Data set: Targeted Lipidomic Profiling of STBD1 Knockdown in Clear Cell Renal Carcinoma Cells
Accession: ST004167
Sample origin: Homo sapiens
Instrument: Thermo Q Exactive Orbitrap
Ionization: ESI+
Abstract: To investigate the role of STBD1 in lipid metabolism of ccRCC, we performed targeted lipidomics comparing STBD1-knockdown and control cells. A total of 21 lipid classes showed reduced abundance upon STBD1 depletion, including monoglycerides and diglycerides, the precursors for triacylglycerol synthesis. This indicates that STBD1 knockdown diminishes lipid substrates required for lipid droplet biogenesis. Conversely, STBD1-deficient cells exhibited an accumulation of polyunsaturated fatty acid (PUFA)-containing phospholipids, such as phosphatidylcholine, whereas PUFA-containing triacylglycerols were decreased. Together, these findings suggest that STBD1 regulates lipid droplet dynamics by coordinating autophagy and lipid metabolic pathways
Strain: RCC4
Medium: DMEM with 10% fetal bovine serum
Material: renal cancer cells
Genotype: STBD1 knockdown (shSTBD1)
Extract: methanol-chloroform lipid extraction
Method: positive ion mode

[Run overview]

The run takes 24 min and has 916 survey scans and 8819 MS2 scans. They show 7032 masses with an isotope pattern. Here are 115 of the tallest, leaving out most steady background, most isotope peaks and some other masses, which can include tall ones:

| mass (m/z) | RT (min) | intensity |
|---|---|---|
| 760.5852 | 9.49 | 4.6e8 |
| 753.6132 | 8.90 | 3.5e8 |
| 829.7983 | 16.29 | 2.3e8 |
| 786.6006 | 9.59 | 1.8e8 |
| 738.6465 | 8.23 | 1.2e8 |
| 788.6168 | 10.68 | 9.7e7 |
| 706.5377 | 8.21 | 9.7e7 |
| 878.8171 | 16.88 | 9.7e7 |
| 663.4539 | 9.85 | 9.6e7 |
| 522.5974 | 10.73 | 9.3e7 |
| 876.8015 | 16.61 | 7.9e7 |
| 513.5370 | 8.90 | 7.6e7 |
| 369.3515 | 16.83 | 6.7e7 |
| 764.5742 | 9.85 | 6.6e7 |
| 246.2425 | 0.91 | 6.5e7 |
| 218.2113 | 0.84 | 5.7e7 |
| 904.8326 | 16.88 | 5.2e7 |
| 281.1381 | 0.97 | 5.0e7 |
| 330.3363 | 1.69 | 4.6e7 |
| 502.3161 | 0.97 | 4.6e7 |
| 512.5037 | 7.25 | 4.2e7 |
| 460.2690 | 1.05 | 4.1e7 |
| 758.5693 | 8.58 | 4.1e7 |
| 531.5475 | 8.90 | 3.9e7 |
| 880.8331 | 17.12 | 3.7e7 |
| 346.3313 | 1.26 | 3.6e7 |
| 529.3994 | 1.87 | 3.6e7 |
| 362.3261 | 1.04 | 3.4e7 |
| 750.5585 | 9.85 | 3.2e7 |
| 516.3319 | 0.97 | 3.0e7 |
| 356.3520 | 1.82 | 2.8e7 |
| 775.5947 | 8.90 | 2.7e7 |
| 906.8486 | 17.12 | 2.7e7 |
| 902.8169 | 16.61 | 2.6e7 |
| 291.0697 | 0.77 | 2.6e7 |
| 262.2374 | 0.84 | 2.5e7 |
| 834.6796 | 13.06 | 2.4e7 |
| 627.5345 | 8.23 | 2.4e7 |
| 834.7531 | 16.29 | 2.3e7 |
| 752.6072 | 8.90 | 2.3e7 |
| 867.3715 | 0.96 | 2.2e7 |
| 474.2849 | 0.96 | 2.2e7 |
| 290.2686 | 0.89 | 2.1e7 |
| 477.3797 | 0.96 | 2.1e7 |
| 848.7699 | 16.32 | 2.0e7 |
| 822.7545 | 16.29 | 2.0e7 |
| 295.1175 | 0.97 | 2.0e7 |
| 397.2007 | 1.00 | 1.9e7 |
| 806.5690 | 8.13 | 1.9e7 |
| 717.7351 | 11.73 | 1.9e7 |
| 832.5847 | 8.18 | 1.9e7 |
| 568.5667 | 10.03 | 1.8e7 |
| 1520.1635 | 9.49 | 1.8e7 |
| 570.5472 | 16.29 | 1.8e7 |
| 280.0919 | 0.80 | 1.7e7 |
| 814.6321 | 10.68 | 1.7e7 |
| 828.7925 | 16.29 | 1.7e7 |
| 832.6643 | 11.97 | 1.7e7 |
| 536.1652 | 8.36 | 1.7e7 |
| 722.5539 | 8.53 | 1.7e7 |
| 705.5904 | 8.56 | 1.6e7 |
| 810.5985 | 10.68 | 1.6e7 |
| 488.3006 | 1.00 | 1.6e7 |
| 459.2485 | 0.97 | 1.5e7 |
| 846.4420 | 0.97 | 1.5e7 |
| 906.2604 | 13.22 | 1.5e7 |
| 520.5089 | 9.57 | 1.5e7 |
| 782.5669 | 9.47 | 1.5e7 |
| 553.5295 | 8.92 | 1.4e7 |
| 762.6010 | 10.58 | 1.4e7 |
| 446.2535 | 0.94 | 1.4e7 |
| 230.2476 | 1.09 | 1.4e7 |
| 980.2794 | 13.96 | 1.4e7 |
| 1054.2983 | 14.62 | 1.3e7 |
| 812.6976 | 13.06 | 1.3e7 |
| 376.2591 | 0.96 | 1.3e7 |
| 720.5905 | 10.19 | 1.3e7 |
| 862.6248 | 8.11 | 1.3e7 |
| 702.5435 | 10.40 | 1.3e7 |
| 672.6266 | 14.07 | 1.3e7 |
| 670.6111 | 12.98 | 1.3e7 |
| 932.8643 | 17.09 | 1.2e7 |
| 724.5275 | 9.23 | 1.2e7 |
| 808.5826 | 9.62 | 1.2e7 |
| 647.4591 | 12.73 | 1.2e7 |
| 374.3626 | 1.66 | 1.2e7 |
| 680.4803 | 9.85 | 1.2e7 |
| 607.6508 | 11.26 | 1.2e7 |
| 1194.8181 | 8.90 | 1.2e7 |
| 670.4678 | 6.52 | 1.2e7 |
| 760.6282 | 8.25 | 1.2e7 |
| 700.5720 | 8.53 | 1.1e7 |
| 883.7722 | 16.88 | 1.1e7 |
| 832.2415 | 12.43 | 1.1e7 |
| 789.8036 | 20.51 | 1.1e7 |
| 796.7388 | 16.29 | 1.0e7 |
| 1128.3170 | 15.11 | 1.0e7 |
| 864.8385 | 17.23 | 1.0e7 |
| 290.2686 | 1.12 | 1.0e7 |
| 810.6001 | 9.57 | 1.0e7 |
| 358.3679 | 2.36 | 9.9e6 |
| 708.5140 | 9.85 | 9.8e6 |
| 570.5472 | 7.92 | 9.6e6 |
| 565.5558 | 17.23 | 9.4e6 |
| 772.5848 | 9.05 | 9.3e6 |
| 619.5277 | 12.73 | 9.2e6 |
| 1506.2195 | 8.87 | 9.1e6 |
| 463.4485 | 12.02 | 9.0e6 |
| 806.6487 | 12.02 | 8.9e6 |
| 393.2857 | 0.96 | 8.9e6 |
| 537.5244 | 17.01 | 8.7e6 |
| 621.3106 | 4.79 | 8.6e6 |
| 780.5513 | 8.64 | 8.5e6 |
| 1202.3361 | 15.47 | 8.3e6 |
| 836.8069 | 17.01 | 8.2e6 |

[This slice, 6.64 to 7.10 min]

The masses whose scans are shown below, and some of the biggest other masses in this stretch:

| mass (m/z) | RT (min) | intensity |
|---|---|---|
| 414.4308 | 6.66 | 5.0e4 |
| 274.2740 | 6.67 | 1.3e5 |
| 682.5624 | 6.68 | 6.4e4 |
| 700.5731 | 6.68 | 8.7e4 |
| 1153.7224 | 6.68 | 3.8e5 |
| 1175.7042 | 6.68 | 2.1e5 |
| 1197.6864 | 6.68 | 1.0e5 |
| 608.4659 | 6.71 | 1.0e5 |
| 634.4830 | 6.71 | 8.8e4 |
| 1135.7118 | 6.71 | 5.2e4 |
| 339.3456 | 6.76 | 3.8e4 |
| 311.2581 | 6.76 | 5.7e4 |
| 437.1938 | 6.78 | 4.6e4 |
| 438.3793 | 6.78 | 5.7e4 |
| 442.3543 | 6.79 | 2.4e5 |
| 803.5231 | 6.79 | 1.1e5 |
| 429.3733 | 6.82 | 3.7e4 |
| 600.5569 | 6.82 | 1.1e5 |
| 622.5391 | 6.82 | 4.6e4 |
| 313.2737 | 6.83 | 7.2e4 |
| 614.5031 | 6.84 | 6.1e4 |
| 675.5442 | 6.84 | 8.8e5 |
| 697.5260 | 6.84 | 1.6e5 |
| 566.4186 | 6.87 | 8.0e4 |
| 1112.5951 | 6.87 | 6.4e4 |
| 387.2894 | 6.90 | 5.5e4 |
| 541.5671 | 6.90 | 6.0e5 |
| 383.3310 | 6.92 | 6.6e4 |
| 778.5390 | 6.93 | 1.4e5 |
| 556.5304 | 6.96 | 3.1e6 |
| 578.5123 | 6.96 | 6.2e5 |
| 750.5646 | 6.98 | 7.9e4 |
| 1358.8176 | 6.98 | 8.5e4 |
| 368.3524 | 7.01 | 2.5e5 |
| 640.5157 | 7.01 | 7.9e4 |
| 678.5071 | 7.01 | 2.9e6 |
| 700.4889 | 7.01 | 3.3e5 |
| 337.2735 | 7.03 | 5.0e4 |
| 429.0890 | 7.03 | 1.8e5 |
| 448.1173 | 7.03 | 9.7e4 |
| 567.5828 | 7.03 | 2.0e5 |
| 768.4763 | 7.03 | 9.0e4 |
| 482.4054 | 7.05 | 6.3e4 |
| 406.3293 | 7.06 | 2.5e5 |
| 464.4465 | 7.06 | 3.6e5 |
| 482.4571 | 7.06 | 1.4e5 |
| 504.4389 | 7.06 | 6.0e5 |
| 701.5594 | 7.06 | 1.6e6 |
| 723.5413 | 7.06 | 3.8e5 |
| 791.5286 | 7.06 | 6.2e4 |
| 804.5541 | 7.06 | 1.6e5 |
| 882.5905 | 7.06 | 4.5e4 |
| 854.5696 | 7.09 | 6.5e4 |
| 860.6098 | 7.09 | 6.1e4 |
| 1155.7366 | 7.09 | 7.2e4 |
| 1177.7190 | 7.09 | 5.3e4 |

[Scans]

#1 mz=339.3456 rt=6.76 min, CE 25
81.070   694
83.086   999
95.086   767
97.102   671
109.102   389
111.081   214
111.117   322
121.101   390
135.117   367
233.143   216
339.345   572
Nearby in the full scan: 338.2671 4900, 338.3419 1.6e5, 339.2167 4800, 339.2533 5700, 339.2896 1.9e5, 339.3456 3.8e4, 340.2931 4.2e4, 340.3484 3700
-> The ion is C22H44NO+. The selected precursor is its M+1 isotope peak. (p = 0.97) The spectrum may be mixed.

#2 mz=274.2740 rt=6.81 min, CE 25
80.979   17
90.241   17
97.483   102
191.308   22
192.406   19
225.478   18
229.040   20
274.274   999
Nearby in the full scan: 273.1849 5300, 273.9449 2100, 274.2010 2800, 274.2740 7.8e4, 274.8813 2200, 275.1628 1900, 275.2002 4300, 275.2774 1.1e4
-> The ion is C16H36NO2+. This scan alone may not settle the call.

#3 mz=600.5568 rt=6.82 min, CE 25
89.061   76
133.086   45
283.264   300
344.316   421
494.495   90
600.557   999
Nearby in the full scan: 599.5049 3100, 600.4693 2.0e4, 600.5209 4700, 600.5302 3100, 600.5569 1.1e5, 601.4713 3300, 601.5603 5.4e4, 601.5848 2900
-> Best ion formula, uncertain: C36H74NO5+. (p = 0.74).
Peaks:
  m/z 283.264 C18H35O2+
  m/z 494.495 C32H64NO2+
  m/z 600.557 precursor

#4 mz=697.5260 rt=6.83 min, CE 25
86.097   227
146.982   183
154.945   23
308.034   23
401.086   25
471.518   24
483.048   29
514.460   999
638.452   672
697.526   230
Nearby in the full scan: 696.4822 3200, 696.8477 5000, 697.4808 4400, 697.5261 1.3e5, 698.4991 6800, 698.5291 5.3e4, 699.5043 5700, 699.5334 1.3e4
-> The ion is C37H75N2NaO6P+.

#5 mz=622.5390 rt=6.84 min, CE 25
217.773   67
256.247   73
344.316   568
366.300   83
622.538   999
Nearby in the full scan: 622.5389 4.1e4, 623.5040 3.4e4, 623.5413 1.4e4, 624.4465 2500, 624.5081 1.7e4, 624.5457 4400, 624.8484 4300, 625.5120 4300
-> Best ion formula, uncertain: C36H73NNaO5+. Another ion of the same compound would help confirm this.

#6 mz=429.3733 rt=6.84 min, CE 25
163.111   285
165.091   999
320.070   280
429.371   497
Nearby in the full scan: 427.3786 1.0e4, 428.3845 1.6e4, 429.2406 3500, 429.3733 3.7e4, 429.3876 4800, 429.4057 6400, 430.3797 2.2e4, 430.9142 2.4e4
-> Best ion formula, uncertain: C29H49O2+. This scan alone may not settle the call. (p = 0.86).
Peaks:
  m/z 165.091 C10H13O2+
  m/z 429.371 precursor

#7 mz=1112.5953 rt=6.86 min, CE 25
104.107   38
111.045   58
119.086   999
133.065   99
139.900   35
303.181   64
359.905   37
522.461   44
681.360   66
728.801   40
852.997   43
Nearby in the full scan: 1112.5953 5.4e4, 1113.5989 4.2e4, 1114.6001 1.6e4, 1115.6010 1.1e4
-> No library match. No formula scored well. Low-mass fragments fit 119.086 C9H11+, 111.045 C6H7O2+.

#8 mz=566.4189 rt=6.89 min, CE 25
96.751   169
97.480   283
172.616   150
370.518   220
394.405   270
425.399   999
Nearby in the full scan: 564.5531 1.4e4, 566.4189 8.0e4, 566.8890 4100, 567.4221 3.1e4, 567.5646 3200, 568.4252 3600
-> The ion is C29H61NO7P+. This scan alone may not settle the call.

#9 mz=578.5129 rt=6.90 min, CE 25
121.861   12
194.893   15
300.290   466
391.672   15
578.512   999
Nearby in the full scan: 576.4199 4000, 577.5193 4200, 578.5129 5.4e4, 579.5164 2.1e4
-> Best ion formula, uncertain: C34H69NNaO4+. Another ion of the same compound would help confirm this.

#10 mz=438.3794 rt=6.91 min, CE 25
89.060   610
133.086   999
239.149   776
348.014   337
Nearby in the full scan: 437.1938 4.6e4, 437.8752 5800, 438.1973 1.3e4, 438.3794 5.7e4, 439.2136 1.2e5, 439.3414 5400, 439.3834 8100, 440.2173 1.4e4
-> Best ion formula, uncertain: C23H52NO6+. (p = 0.69).
Ranked candidates for C23H48O6 [M+NH4]+:
  2-[2-[2-[2-(2-tridecoxyethoxy)ethoxy]ethoxy]ethoxy]ethanol, CCCCCCCCCCCCCOCCOCCOCCOCCOCCO 19%
  CCCCCCCCCC(CCC)OCCOCCOCCOCCOCCO 4%
  something else 77%

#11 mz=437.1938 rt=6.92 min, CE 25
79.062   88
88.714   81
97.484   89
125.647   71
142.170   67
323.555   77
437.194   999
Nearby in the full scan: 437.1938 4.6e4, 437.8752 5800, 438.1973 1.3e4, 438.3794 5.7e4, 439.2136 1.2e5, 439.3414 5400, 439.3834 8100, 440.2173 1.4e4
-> Best ion formula, uncertain: C24H30NaO6+. Another ion of the same compound would help confirm this.

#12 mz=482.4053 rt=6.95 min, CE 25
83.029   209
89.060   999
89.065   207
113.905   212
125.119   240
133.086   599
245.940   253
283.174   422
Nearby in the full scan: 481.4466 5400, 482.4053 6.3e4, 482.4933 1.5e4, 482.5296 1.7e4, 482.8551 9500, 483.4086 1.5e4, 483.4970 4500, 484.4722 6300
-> Likely formula C25H52O7 ([M+NH4]+, ion C25H56NO7+). (p = 0.91). Likely class: Organooxygen compounds. This scan alone may not settle the call.
Ranked candidates for C25H52O7 [M+NH4]+:
  CCCCCCCCCCCCCOCCOCCOCCOCCOCCOCCO 23%
  CCCCCCCCCCCC(C)OCCOCCOCCOCCOCCOCCO (in silico) 5%
  something else 72%

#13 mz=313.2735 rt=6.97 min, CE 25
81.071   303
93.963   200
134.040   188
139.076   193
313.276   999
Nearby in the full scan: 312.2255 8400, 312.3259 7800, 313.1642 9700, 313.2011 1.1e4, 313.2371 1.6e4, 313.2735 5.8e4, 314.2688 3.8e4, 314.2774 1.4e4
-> The ion is C19H37O3+. This scan alone may not settle the call. (p = 0.95).
Ranked candidates for C19H38O4 [M+H-H2O]+:
  2,4-dihydroxyheptadecyl acetate, CCCCCCCCCCCCCC(O)CC(O)COC(C)=O 15%
  something else 85%
Peaks:
  m/z 81.071 C6H9+
  m/z 139.076 C8H11O2+
  m/z 313.276 precursor

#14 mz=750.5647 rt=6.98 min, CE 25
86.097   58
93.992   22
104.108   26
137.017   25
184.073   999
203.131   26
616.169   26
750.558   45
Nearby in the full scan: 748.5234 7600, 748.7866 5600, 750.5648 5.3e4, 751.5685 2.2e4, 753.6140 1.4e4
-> The ion is C40H81NO9P+. (p = 1.00).
Peaks:
  m/z 86.097 C5H12N+
  m/z 184.073 C5H15NO4P+

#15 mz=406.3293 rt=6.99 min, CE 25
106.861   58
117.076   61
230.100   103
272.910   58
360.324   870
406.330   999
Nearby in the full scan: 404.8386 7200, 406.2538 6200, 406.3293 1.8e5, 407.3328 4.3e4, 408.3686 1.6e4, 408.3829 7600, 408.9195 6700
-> Best ion formula, uncertain: C23H45NNaO3+. This scan alone may not settle the call.

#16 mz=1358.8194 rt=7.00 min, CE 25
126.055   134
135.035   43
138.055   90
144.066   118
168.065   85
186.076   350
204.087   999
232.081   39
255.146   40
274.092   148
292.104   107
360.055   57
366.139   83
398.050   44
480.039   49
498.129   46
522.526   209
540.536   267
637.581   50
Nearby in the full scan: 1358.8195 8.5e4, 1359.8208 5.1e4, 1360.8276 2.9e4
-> [M+H]+ of C65H119N3O26; a weak lead is GM2 d18:0/16:0, CCCCCCCCCCCCCCCC(=O)NC(COC1OC(CO)C(OC2OC(CO)C(OC3OC(CO)C(O)C(O)C3NC(C)=O)C(OC3(C(=O)O)CC(O)C(NC(C)=O)C(C(O)C(O)CO)O3)C2O)C(O)C1O)C(O)CCCCCCCCCCCCCCC or something close to it. (p = 0.51).
Ranked candidates for C65H119N3O26 [M+H]+:
  GM2 d18:0/16:0, CCCCCCCCCCCCCCCC(=O)NC(COC1OC(CO)C(OC2OC(CO)C(OC3OC(CO)C(O)C(O)C3NC(C)=O)C(OC3(C(=O)O)CC(O)C(NC(C)=O)C(C(O)C(O)CO)O3)C2O)C(O)C1O)C(O)CCCCCCCCCCCCCCC 15%
  something else 85%
Peaks:
  m/z 126.055 C6H8NO2+
  m/z 138.055 C7H8NO2+
  m/z 144.066 C6H10NO3+
  m/z 186.076 C8H12NO4+
  m/z 204.087 C8H14NO5+
  m/z 292.104 C11H18NO8+

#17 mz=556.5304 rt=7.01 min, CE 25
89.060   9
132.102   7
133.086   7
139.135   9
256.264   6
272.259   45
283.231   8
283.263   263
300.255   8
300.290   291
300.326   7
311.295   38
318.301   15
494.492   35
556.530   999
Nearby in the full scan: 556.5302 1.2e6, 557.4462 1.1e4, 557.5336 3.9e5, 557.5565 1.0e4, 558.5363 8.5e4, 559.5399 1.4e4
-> Best ion formula, uncertain: C34H70NO4+.

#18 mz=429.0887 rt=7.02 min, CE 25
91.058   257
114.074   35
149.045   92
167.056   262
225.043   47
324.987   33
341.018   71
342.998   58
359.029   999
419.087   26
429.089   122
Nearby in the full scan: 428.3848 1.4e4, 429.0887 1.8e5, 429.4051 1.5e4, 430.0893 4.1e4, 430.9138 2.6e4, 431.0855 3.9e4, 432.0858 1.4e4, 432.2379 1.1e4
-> Likely siloxane background ion. (p = 0.95)

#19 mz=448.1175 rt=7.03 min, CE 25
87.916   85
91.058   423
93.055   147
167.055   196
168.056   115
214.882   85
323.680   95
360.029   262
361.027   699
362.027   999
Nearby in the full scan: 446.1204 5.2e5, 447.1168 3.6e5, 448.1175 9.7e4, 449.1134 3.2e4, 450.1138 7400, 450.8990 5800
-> Likely metal adduct ion. (p = 0.54)

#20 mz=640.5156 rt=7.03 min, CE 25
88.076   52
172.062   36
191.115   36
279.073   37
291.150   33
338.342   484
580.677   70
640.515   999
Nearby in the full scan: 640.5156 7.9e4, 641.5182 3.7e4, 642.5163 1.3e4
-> Best ion formula, uncertain: C37H70NO7+.

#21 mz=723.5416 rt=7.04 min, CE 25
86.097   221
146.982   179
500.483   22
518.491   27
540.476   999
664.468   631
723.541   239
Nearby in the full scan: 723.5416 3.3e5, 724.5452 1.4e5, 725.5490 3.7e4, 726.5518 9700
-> The ion is C39H77N2NaO6P+.

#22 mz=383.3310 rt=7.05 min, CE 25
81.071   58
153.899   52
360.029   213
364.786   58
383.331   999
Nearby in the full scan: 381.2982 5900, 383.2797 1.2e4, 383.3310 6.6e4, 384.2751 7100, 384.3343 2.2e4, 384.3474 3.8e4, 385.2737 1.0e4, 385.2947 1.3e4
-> Best ion formula, uncertain: C27H43O+. This scan alone may not settle the call.

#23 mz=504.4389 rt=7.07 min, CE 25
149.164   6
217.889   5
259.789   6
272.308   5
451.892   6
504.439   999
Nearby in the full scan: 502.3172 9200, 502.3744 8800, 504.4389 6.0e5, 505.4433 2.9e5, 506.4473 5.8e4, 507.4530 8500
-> The ion is C30H59NNaO3+. Another ion of the same compound would help confirm this.

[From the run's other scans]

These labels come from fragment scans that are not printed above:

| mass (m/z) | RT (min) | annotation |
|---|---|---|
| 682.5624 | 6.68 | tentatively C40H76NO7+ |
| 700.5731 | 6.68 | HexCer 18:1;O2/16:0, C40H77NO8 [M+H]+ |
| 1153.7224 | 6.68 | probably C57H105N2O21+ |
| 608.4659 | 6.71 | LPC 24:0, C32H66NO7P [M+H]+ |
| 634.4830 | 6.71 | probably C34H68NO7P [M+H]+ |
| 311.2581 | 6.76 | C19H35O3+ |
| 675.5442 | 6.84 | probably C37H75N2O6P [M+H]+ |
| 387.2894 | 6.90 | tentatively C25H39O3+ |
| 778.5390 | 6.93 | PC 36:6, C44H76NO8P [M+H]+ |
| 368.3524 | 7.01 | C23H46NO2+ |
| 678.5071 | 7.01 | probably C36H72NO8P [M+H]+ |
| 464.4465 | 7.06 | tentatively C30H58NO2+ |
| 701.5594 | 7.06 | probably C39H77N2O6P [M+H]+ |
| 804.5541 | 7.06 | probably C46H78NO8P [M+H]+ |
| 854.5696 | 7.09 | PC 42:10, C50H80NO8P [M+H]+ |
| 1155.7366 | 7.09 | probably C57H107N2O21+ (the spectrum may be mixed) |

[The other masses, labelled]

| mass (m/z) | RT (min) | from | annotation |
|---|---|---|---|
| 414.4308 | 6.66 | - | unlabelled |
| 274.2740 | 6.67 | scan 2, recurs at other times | probably C16H36NO2+ (perhaps background, or a peak's tail) |
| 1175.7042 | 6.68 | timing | probably [M+Na]+ of the molecule that gives 1153.7224 (C57H104N2O21) |
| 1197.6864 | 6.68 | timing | probably [M+2Na-H]+ of the molecule that gives 1153.7224 (C57H104N2O21) |
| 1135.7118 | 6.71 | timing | probably [M+H-H2O]+ of the molecule that gives 1153.7224 (C57H104N2O21) |
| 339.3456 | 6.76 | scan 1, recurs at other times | perhaps an isotope peak of C22H44NO+ (perhaps background, or a peak's tail) |
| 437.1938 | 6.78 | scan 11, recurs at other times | tentatively C24H30NaO6+ (perhaps background, or a peak's tail) |
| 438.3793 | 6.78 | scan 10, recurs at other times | tentatively C23H52NO6+ (perhaps background, or a peak's tail) |
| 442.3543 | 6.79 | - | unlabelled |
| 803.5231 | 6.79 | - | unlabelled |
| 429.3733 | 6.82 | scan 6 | tentatively C29H49O2+ |
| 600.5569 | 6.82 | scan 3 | tentatively C36H74NO5+ |
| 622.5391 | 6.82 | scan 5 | tentatively C36H73NNaO5+ |
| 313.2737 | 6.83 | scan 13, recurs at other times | probably C19H37O3+ (perhaps background, or a peak's tail) |
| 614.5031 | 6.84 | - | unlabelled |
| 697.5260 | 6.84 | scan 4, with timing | probably [M+Na]+ of the molecule that gives 675.5442 (C37H75N2O6P) |
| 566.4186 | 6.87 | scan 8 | probably C29H61NO7P+ |
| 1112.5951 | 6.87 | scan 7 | unlabelled |
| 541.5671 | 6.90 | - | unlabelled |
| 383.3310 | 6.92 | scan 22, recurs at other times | tentatively C27H43O+ (perhaps background, or a peak's tail) |
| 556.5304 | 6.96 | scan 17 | tentatively C34H70NO4+ |
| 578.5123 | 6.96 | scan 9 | tentatively C34H69NNaO4+ |
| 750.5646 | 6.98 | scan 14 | C40H81NO9P+ |
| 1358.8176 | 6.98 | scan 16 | tentatively GM2 d18:0/16:0 or an isomer, C65H119N3O26 [M+H]+ |
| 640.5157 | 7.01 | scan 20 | tentatively C37H70NO7+ |
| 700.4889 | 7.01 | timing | probably [M+Na]+ of the molecule that gives 678.5071 (C36H72NO8P) |
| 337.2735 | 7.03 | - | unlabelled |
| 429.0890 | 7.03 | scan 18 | probably a siloxane background ion |
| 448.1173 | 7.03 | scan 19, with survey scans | probably an isotope peak of 445.1202 |
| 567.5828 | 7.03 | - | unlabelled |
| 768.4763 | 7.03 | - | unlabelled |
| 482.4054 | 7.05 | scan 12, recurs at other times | probably C25H52O7 [M+NH4]+ (perhaps background, or a peak's tail) |
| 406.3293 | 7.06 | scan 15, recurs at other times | tentatively C23H45NNaO3+ (perhaps background, or a peak's tail) |
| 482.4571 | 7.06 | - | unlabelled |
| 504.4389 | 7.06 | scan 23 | probably C30H59NNaO3+ |
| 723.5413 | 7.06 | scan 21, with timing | probably [M+Na]+ of the molecule that gives 701.5594 (C39H77N2O6P) |
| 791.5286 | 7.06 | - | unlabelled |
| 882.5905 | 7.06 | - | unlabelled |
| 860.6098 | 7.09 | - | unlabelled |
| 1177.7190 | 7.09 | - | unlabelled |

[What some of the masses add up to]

- At 6.68 min, 4 masses probably come from one molecule, C57H104N2O21: 1153.7224 [M+H]+, 1175.7042 [M+Na]+, 1135.7118 [M+H-H2O]+ and 1197.6864 [M+2Na-H]+.
- At 6.84 min, 2 masses probably come from one molecule, C37H75N2O6P: 675.5442 [M+H]+ and 697.5260 [M+Na]+.
- At 7.01 min, 2 masses probably come from one molecule, C36H72NO8P: 678.5071 [M+H]+ and 700.4889 [M+Na]+.
- At 7.06 min, 2 masses probably come from one molecule, C39H77N2O6P: 701.5594 [M+H]+ and 723.5413 [M+Na]+.